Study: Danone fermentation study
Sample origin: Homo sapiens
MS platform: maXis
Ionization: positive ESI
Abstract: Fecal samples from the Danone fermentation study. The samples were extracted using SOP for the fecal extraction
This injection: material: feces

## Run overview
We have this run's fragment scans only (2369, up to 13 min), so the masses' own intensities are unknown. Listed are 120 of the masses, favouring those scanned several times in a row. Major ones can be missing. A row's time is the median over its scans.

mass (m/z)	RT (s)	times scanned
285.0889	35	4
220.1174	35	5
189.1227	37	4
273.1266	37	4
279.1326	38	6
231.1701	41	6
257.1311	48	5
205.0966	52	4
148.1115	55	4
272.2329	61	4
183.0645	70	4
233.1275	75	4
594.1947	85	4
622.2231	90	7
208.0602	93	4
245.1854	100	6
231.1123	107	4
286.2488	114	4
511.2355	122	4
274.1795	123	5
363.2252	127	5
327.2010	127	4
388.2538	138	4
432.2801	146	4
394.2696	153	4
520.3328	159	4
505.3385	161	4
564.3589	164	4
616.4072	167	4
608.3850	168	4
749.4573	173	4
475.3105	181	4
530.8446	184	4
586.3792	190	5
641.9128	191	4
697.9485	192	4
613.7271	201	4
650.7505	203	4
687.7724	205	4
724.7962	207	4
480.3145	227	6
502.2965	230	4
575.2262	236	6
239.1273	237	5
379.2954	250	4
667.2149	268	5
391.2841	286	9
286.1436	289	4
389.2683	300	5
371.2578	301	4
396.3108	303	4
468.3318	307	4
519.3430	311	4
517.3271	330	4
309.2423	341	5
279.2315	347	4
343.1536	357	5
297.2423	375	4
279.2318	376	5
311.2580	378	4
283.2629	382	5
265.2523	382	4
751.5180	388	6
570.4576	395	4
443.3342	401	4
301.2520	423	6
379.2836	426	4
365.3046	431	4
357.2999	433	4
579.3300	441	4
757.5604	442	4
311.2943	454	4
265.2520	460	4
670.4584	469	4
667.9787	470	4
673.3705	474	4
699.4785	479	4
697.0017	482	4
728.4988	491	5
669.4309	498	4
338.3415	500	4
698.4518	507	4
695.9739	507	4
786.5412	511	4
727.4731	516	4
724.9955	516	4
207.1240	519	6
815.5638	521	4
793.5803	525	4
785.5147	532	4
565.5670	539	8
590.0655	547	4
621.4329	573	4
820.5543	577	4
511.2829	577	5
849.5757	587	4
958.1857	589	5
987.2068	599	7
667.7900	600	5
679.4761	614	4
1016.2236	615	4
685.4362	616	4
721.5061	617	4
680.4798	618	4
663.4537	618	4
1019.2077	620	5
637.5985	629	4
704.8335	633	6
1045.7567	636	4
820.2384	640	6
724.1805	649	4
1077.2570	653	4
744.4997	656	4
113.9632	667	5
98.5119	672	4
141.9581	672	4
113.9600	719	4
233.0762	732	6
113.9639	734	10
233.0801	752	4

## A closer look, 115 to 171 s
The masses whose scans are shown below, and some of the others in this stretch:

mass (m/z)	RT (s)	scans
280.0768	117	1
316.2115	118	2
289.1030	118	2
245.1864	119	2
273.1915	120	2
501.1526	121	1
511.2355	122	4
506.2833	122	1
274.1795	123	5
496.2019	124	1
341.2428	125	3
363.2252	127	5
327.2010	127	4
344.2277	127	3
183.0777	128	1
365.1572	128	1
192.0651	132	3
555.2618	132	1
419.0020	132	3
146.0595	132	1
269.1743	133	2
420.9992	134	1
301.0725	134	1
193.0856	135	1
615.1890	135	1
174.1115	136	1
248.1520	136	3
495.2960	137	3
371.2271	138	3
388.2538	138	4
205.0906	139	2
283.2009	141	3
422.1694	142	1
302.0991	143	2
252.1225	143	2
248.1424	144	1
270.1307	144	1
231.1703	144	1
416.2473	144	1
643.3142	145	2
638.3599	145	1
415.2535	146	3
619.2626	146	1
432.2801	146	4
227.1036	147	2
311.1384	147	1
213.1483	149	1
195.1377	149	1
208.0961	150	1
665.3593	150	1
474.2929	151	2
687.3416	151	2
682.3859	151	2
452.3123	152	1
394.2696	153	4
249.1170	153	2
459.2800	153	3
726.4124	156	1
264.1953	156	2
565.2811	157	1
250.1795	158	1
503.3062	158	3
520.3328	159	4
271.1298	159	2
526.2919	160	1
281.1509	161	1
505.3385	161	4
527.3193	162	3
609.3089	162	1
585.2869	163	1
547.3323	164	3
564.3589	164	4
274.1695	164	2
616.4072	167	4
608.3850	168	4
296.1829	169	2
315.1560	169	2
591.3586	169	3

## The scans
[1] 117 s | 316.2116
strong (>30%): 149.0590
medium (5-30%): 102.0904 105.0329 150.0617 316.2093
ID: Best ion formula, uncertain: C16H30NO5+. A better scan would help confirm this.
Annotated peaks:
102.0904 C5H12NO+
105.0329 C7H5O+
149.0590 C9H9O2+
316.2093 C16H30NO5+ precursor

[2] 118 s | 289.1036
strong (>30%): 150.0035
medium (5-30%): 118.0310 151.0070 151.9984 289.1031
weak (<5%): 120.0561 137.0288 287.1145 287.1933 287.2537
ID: Best ion formula, uncertain: C12H21N2O2S2+.
Annotated peaks:
118.0310 C4H8NOS+ loss of C8H13NOS
150.0035 C4H8NOS2+ loss of C8H13NO
289.1031 C12H21N2O2S2+ precursor

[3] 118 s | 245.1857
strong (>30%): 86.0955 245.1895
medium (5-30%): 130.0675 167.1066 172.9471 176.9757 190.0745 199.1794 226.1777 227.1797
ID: Neutral losses: CH2O2 to 199.1794. By mass alone: 86.0955 C5H12N+. Formula candidates: C12H25N2O3+, score 0.24.

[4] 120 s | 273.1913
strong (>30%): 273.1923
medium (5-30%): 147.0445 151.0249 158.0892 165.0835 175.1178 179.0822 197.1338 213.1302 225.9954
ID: No annotation.

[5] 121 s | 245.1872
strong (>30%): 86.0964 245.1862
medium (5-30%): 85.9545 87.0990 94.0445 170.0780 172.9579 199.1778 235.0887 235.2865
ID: By mass alone: 86.0964 C5H12N+.

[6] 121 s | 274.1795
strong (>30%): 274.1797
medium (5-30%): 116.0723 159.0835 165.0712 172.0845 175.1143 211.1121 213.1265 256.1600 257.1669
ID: Best ion formula, uncertain: C17H24NO2+. A better scan would help confirm this.

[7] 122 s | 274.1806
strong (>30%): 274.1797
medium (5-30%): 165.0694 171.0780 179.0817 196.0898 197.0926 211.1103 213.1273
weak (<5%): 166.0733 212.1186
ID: Best ion formula, uncertain: C17H24NO2+.

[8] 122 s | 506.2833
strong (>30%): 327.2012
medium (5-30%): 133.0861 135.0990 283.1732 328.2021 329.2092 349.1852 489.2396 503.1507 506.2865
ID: By mass alone: 133.0861 C6H13O3+.

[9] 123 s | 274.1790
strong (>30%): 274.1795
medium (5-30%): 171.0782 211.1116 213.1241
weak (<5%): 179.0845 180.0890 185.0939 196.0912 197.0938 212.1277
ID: Best ion formula, uncertain: C17H24NO2+. A better scan would help confirm this.

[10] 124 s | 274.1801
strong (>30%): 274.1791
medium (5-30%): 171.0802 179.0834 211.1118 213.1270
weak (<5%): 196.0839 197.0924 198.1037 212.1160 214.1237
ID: Best ion formula, uncertain: C17H24NO2+.

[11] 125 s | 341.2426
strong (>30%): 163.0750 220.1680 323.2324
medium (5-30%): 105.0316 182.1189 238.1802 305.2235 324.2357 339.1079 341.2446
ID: The ion is C18H33N2O4+. A better scan would help confirm this.
Annotated peaks:
163.0750 C10H11O2+
220.1680 C14H22NO+ loss of C4H11NO3
238.1802 C14H24NO2+ loss of C4H9NO2
323.2324 C18H31N2O3+ loss of H2O
341.2446 C18H33N2O4+ precursor

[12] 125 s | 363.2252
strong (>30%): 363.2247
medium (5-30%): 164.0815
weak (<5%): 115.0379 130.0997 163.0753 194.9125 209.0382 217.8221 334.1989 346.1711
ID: The ion is C18H32N2NaO4+. Another ion of the same compound would help confirm this.

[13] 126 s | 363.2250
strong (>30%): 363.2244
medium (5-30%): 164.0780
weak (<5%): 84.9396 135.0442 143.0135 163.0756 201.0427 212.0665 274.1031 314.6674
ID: The ion is C18H32N2NaO4+. Another ion of the same compound would help confirm this.

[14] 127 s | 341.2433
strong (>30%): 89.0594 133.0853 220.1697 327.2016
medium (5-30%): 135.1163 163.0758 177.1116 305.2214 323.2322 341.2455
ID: Neutral losses: 2 H2O to 305.2214. By mass alone: 135.1163 C10H15+, 89.0594 C4H9O2+.

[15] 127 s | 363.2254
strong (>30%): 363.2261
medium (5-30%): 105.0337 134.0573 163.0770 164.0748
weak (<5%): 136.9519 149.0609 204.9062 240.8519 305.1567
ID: The ion is C18H32N2NaO4+. Another ion of the same compound would help confirm this.

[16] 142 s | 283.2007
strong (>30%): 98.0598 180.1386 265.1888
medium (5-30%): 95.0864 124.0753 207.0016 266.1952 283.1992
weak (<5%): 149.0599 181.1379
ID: Neutral losses: H2O to 265.1888. By mass alone: 124.0753 C7H10NO+, 98.0598 C5H8NO+.

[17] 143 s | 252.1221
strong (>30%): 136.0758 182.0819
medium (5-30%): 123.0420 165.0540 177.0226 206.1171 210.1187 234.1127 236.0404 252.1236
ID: Ion C13H18NO4+, likely [M+H]+ of C13H17NO4; structure open. Likely class: Carboxylic acids and derivatives.
Annotated peaks:
136.0758 C8H10NO+ loss of C5H8O3
165.0540 C9H9O3+ loss of C4H9NO
206.1171 C12H16NO2+ loss of CH2O2
234.1127 C13H16NO3+ loss of H2O
252.1236 C13H18NO4+ precursor
Possible structures for C13H17NO4 [M+H]+ (probability):
Tyr-C4:0, CCCC(=O)NC(Cc1ccc(O)cc1)C(=O)O, p=0.34
CC(C)C(=O)NC(Cc1ccc(O)cc1)C(=O)O, p=0.11
none of these, p=0.55

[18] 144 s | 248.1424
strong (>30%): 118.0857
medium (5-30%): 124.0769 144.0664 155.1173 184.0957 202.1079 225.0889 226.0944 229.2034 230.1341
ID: By mass alone: 155.1173 C8H15N2O+, 118.0857 C5H12NO2+.

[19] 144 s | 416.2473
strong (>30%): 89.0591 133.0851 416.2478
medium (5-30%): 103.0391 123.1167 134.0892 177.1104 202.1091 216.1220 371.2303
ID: Best ion formula, uncertain: C17H38NO10+.
Annotated peaks:
89.0591 C4H9O2+
103.0391 C4H7O3+
123.1167 C9H15+
133.0851 C6H13O3+
216.1220 C10H18NO4+
416.2478 C17H38NO10+ precursor

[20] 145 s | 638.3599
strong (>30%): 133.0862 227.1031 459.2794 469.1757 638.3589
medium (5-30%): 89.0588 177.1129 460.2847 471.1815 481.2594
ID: Ion C26H56NO16+, likely [M+NH4]+ of C26H52O16; structure open. Another ion of the same compound would help confirm this.
Annotated peaks:
89.0588 C4H9O2+
133.0862 C6H13O3+
459.2794 C20H43O11+ loss of C6H13NO5
469.1757 C15H33O16+ loss of C11H23N
638.3589 C26H56NO16+ precursor

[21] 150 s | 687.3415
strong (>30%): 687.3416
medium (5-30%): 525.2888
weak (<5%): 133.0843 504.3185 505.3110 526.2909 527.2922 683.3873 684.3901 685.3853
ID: Ion C28H56NaO17+, likely [M+Na]+ of C28H56O17; structure open. Likely class: Organooxygen compounds. Another ion of the same compound would help confirm this.

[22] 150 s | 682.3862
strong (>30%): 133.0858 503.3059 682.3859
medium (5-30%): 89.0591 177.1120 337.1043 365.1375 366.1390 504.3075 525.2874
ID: Appears at about the same time as scan 21, and together they fit one molecule, C28H56O17, as [M+Na]+ there and [M+NH4]+ here. So this ion is probably C28H60NO17+.
Annotated peaks:
89.0591 C4H9O2+
133.0858 C6H13O3+
177.1120 C8H17O4+
337.1043 C20H17O5+
365.1375 C22H21O5+
503.3059 C22H47O12+ loss of C6H13NO5
682.3859 C28H60NO17+ precursor
Possible structures for C28H56O17 [M+NH4]+ (probability):
OCCOCCOCCOCCOCCOCCOCCOCCOCCOCCOCCOC1OC(CO)C(O)C(O)C1O (in silico), p=0.22
none of these, p=0.78

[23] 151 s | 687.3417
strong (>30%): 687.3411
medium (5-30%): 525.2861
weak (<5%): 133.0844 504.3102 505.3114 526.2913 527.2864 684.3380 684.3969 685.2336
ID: Ion C28H56NaO17+, likely [M+Na]+ of C28H56O17; structure open. Likely class: Organooxygen compounds. Another ion of the same compound would help confirm this.
Annotated peaks:
525.2861 C22H46NaO12+ loss of C6H10O5
687.3411 C28H56NaO17+ precursor

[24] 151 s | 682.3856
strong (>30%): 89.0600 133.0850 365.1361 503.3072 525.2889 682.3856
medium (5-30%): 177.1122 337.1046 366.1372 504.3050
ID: Elutes with scan 21, and together they fit one molecule, C28H56O17, as [M+Na]+ there and [M+NH4]+ here. So this ion is probably C28H60NO17+.
Annotated peaks:
89.0600 C4H9O2+
133.0850 C6H13O3+
177.1122 C8H17O4+
337.1046 C20H17O5+
365.1361 C22H21O5+
503.3072 C25H45NO9+•
682.3856 C28H60NO17+ precursor

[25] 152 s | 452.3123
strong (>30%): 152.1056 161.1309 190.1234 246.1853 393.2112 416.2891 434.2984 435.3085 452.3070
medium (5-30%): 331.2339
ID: Neutral losses: 2 H2O to 416.2891.

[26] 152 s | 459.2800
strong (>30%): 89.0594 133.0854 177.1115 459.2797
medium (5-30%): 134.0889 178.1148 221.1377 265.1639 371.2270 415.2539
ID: Neutral formula C20H42O11 ([M+H]+); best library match decaethylene glycol, SMILES OCCOCCOCCOCCOCCOCCOCCOCCOCCOCCO. (Organic oxygen compounds > Organooxygen compounds).
Annotated peaks:
89.0594 C4H9O2+ from *CCOCCO
133.0854 C6H13O3+ from *CCOCCOCCO
177.1115 C8H17O4+ from *CCOCCOCCOCCO
221.1377 C10H21O5+ from *CCOCCOCCOCCOCCO
265.1639 C12H25O6+ from *CCOCCOCCOCCOCCOCCO
371.2270 C16H35O9+ from *OCCOCCOCCOCCOCCOCCOCCOCCO
415.2539 C18H39O10+ loss of C2H4O
459.2797 C20H43O11+ precursor

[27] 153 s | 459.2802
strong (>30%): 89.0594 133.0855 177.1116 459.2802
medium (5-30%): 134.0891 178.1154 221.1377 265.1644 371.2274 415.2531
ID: [M+H]+, C20H42O11, O(CCOCCO)CCOCCOCCOCCOCCOCCOCCOCCO, decaethylene glycol [level 2] Isomers are not excluded. Compound class: Organic oxygen compounds / Organooxygen compounds.
Annotated peaks:
89.0594 C4H9O2+ from *CCOCCO
133.0855 C6H13O3+ from *CCOCCOCCO
177.1116 C8H17O4+ from *CCOCCOCCOCCO
221.1377 C10H21O5+ from *CCOCCOCCOCCOCCO
265.1644 C12H25O6+ from *CCOCCOCCOCCOCCOCCO
371.2274 C16H35O9+ from *OCCOCCOCCOCCOCCOCCOCCOCCO
415.2531 C18H39O10+ loss of C2H4O
459.2802 C20H43O11+ precursor

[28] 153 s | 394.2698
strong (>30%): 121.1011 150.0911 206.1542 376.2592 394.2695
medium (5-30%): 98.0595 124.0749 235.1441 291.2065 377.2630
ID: Best ion formula, uncertain: C21H36N3O4+.
Annotated peaks:
98.0595 C5H8NO+
121.1011 C9H13+
124.0749 C7H10NO+
150.0911 C9H12NO+
206.1542 C13H20NO+ loss of C8H16N2O3
235.1441 C13H19N2O2+ loss of C8H17NO2
291.2065 C17H27N2O2+ loss of C4H9NO2
376.2592 C21H34N3O3+ loss of H2O
394.2695 C21H36N3O4+ precursor

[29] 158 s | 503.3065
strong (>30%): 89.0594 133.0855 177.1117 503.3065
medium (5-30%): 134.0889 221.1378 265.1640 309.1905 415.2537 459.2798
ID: Level 2: undecaethylene glycol | C22H46O12 | [M+H]+ | OCCOCCOCCOCCOCCOCCOCCOCCOCCOCCOCCO. Class: Organooxygen compounds.
Annotated peaks:
89.0594 C4H9O2+ from *CCOCCO
133.0855 C6H13O3+ from *CCOCCOCCO
177.1117 C8H17O4+ from *CCOCCOCCOCCO
221.1378 C10H21O5+ from *CCOCCOCCOCCOCCO
265.1640 C12H25O6+ from *CCOCCOCCOCCOCCOCCO
503.3065 C22H47O12+ precursor

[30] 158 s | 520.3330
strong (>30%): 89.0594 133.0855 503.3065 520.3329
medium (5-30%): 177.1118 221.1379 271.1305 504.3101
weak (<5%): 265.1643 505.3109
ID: Comes out with scan 29, and together they fit one molecule, C22H46O12, as [M+H]+ there and [M+NH4]+ here. Formula C22H46O12, ion [M+NH4]+. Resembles undecaethylene glycol (OCCOCCOCCOCCOCCOCCOCCOCCOCCOCCOCCO) but not peak for peak; possibly an isomer. Class: Organooxygen compounds.
Annotated peaks:
89.0594 C4H9O2+
133.0855 C6H13O3+
177.1118 C8H17O4+
221.1379 C10H21O5+
271.1305 C17H19O3+
503.3065 C22H47O12+ loss of NH3
520.3329 C22H50NO12+ precursor

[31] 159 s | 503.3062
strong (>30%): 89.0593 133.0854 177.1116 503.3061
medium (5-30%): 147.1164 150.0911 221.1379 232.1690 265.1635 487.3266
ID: Level 3: C22H46O12 | [M+H]+ | undecaethylene glycol or isomer | OCCOCCOCCOCCOCCOCCOCCOCCOCCOCCOCCO. Belongs to Organic oxygen compounds > Organooxygen compounds.
Annotated peaks:
89.0593 C4H9O2+
133.0854 C6H13O3+
177.1116 C8H17O4+
221.1379 C10H21O5+
265.1635 C12H25O6+
503.3061 C22H47O12+ precursor

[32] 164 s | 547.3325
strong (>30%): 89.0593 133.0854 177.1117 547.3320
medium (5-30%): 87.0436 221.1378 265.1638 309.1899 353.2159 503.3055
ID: The ion is C24H51O13+. Likely class: Organooxygen compounds.
Annotated peaks:
87.0436 C4H7O2+
89.0593 C4H9O2+
133.0854 C6H13O3+
177.1117 C8H17O4+
221.1378 C10H21O5+
265.1638 C12H25O6+
309.1899 C14H29O7+
353.2159 C16H33O8+ loss of C8H18O5
503.3055 C22H47O12+ loss of C2H4O
547.3320 C24H51O13+ precursor

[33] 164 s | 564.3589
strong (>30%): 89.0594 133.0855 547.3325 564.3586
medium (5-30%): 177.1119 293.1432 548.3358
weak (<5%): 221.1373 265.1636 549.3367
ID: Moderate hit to dodecaethylene glycol, C(COCCOCCOCCOCCO)OCCOCCOCCOCCOCCOCCOCCO; C24H50O13 as [M+NH4]+. The formula is firmer than the structure. Belongs to Organooxygen compounds.
Annotated peaks:
89.0594 C4H9O2+
133.0855 C6H13O3+
177.1119 C8H17O4+
221.1373 C10H21O5+
265.1636 C12H25O6+
547.3325 C24H51O13+ loss of NH3
564.3586 C24H54NO13+ precursor

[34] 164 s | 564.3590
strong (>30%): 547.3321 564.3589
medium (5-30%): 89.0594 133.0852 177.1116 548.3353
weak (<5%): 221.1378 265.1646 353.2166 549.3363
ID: Tentative: dodecaethylene glycol (C24H50O13, [M+NH4]+), OCCOCCOCCOCCOCCOCCOCCOCCOCCOCCOCCOCCO, or a close isomer. (Organic oxygen compounds / Organooxygen compounds).
Annotated peaks:
89.0594 C4H9O2+
133.0852 C6H13O3+
177.1116 C8H17O4+
221.1378 C10H21O5+
265.1646 C12H25O6+
547.3321 C24H51O13+ loss of NH3
564.3589 C24H54NO13+ precursor

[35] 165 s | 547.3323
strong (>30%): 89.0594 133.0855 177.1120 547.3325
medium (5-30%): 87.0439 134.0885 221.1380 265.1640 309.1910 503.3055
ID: Appears at about the same time as scan 33, and together they fit one molecule, C24H50O13, as [M+NH4]+ there and [M+H]+ here. So this ion is probably C24H51O13+.
Annotated peaks:
87.0439 C4H7O2+
89.0594 C4H9O2+
133.0855 C6H13O3+
177.1120 C8H17O4+
221.1380 C10H21O5+
265.1640 C12H25O6+
309.1910 C14H29O7+
503.3055 C22H47O12+ loss of C2H4O
547.3325 C24H51O13+ precursor

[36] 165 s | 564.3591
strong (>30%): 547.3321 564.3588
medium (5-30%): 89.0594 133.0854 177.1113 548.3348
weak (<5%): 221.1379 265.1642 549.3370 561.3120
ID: C24H50O13, [M+NH4]+: dodecaethylene glycol or an isomer (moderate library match). OCCOCCOCCOCCOCCOCCOCCOCCOCCOCCOCCOCCO. Compound class: Organic oxygen compounds > Organooxygen compounds.
Annotated peaks:
89.0594 C4H9O2+
133.0854 C6H13O3+
177.1113 C8H17O4+
221.1379 C10H21O5+
265.1642 C12H25O6+
547.3321 C24H51O13+ loss of NH3
564.3588 C24H54NO13+ precursor

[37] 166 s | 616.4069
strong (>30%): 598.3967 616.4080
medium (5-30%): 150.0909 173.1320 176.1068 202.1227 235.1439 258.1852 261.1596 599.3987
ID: Neutral losses: H2O to 598.3967. By mass alone: 173.1320 C13H17+, 150.0909 C9H12NO+. Formula candidates: C36H55N3NaO4+, score 0.09; C38H54N3O4+, score 0.09.

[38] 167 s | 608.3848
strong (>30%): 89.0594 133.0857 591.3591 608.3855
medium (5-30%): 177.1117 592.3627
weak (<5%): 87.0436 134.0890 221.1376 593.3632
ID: [M+NH4]+ of C26H54O14, probably HO-PEG13-OH, OCCOCCOCCOCCOCCOCCOCCOCCOCCOCCOCCOCCOCCO. Likely class: Organooxygen compounds.
Annotated peaks:
87.0436 C4H7O2+
89.0594 C4H9O2+ from *CCOCCO
133.0857 C6H13O3+ from *CCOCCOCCO
177.1117 C8H17O4+ from *CCOCCOCCOCCO
221.1376 C10H21O5+ from *CCOCCOCCOCCOCCO
591.3591 C26H55O14+ loss of NH3
608.3855 C26H58NO14+ precursor
Possible structures for C26H54O14 [M+NH4]+ (probability):
HO-PEG13-OH, OCCOCCOCCOCCOCCOCCOCCOCCOCCOCCOCCOCCOCCO, p=0.86
none of these, p=0.14

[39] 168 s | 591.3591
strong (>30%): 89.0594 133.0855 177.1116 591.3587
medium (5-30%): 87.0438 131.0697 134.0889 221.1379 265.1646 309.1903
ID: Elutes with scan 38, and together they fit one molecule, C26H54O14, as [M+NH4]+ there and [M+H]+ here. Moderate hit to HO-PEG13-OH, OCCOCCOCCOCCOCCOCCOCCOCCOCCOCCOCCOCCOCCO; C26H54O14 as [M+H]+. The formula is firmer than the structure.
Annotated peaks:
87.0438 C4H7O2+
89.0594 C4H9O2+
131.0697 C6H11O3+
133.0855 C6H13O3+
177.1116 C8H17O4+
221.1379 C10H21O5+
265.1646 C12H25O6+
591.3587 C26H55O14+ precursor

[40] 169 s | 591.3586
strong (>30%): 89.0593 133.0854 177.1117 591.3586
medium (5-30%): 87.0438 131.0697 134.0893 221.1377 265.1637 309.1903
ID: Comes out with scan 38, and the two masses fit one molecule, C26H54O14, as [M+NH4]+ there and [M+H]+ here. [M+H]+ of C26H54O14. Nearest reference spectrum HO-PEG13-OH, OCCOCCOCCOCCOCCOCCOCCOCCOCCOCCOCCOCCOCCO; the fit is partial, so an isomer is as likely.
Annotated peaks:
87.0438 C4H7O2+
89.0593 C4H9O2+
131.0697 C6H11O3+
133.0854 C6H13O3+
177.1117 C8H17O4+
221.1377 C10H21O5+
265.1637 C12H25O6+
591.3586 C26H55O14+ precursor

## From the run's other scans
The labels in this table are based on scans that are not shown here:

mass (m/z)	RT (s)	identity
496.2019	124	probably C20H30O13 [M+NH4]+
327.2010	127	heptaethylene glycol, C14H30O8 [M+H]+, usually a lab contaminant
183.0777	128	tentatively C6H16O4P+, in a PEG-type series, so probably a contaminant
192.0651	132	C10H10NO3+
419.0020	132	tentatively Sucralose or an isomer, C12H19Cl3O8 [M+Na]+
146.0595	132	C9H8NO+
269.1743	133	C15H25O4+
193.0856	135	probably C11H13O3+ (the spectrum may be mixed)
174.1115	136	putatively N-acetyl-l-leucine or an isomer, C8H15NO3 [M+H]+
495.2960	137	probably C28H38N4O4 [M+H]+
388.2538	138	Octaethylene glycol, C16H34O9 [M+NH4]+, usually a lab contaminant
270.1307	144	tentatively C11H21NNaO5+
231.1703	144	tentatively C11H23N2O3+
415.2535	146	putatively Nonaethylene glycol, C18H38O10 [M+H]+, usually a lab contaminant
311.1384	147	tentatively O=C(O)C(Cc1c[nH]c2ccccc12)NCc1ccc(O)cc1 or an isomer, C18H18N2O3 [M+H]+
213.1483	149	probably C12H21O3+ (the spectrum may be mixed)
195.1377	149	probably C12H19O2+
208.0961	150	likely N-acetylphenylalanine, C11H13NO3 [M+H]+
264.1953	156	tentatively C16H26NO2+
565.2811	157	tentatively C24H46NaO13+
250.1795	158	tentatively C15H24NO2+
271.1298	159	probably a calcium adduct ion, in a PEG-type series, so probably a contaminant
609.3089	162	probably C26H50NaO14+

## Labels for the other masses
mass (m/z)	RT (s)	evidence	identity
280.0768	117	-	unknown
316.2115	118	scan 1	tentatively C16H30NO5+
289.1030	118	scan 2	tentatively C12H21N2O2S2+
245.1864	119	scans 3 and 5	unknown
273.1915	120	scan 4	unknown
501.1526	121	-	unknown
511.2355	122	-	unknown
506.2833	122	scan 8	unknown
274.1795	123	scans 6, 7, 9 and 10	tentatively C17H24NO2+
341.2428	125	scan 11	probably C18H33N2O4+
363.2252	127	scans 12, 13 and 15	probably C18H32N2NaO4+
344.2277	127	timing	probably [M+NH4]+ of the molecule that gives 327.2010 (heptaethylene glycol), usually a lab contaminant
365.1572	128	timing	probably [M+K]+ of the molecule that gives 327.2010 (heptaethylene glycol), usually a lab contaminant
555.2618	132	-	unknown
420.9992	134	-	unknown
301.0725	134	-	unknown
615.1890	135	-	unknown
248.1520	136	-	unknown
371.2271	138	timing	probably [M+H]+ of the molecule that gives 388.2538 (Octaethylene glycol), usually a lab contaminant
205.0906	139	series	probably a PEG-type polymer or detergent, in a series with steps of C2H4O
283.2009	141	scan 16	unknown
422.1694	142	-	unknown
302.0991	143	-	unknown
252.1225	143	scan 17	probably C13H17NO4 [M+H]+
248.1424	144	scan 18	unknown
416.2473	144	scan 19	tentatively C17H38NO10+
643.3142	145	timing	probably [M+Na]+ of the molecule that gives 638.3599 (C26H52O16)
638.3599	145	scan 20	probably C26H52O16 [M+NH4]+
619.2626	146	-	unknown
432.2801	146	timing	probably [M+NH4]+ of the molecule that gives 415.2535 (putatively Nonaethylene glycol), usually a lab contaminant
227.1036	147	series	probably a PEG-type polymer or detergent, in a series with steps of C2H4O
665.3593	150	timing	probably [M+H]+ of the molecule that gives 682.3859 (C28H56O17)
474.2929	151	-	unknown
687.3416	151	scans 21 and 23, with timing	probably [M+Na]+ of the molecule that gives 682.3859 (C28H56O17)
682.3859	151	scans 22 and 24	probably C28H56O17 [M+NH4]+
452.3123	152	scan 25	unknown
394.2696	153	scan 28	tentatively C21H36N3O4+
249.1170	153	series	probably a PEG-type polymer or detergent, in a series with steps of C2H4O
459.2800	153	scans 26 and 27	putatively decaethylene glycol, C20H42O11 [M+H]+, usually a lab contaminant
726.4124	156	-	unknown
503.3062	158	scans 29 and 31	putatively undecaethylene glycol, C22H46O12 [M+H]+, usually a lab contaminant
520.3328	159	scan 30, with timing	probably [M+NH4]+ of the molecule that gives 503.3062 (putatively undecaethylene glycol), usually a lab contaminant
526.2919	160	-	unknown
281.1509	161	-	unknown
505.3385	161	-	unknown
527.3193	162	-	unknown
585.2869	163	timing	probably [M+K]+ of the molecule that gives 564.3589 (tentatively dodecaethylene glycol or an isomer), usually a lab contaminant
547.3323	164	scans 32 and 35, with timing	probably [M+H]+ of the molecule that gives 564.3589 (tentatively dodecaethylene glycol or an isomer), usually a lab contaminant
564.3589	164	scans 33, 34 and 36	tentatively dodecaethylene glycol or an isomer, C24H50O13 [M+NH4]+, usually a lab contaminant
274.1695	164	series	probably a PEG-type polymer or detergent, in a series with steps of C2H4O
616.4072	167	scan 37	unknown
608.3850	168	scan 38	likely HO-PEG13-OH, C26H54O14 [M+NH4]+, usually a lab contaminant
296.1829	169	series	probably a PEG-type polymer or detergent, in a series with steps of C2H4O
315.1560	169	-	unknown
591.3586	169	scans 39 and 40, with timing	probably [M+H]+ of the molecule that gives 608.3850 (likely HO-PEG13-OH), usually a lab contaminant

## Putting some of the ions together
- At 127 s, 3 masses probably come from one molecule, heptaethylene glycol (C14H30O8), usually a lab contaminant: 327.2010 [M+H]+, 344.2277 [M+NH4]+ and 365.1572 [M+K]+.
- At 138 s, 2 masses probably come from one molecule, Octaethylene glycol (C16H34O9), usually a lab contaminant: 388.2538 [M+NH4]+ and 371.2271 [M+H]+.
- At 145 s, 2 masses probably come from one molecule, C26H52O16: 638.3599 [M+NH4]+ and 643.3142 [M+Na]+.
- At 146 s, 2 masses probably come from one molecule, putatively Nonaethylene glycol (C18H38O10), usually a lab contaminant: 415.2535 [M+H]+ and 432.2801 [M+NH4]+.
- At 151 s, 3 masses probably come from one molecule, C28H56O17: 682.3859 [M+NH4]+, 665.3593 [M+H]+ and 687.3416 [M+Na]+.
- At 158 s, 2 masses probably come from one molecule, putatively undecaethylene glycol (C22H46O12), usually a lab contaminant: 503.3062 [M+H]+ and 520.3328 [M+NH4]+.
- At 164 s, 3 masses probably come from one molecule, tentatively dodecaethylene glycol or an isomer (C24H50O13), usually a lab contaminant: 564.3589 [M+NH4]+, 547.3323 [M+H]+ and 585.2869 [M+K]+.
- At 168 s, 2 masses probably come from one molecule, likely HO-PEG13-OH (C26H54O14), usually a lab contaminant: 608.3850 [M+NH4]+ and 591.3586 [M+H]+.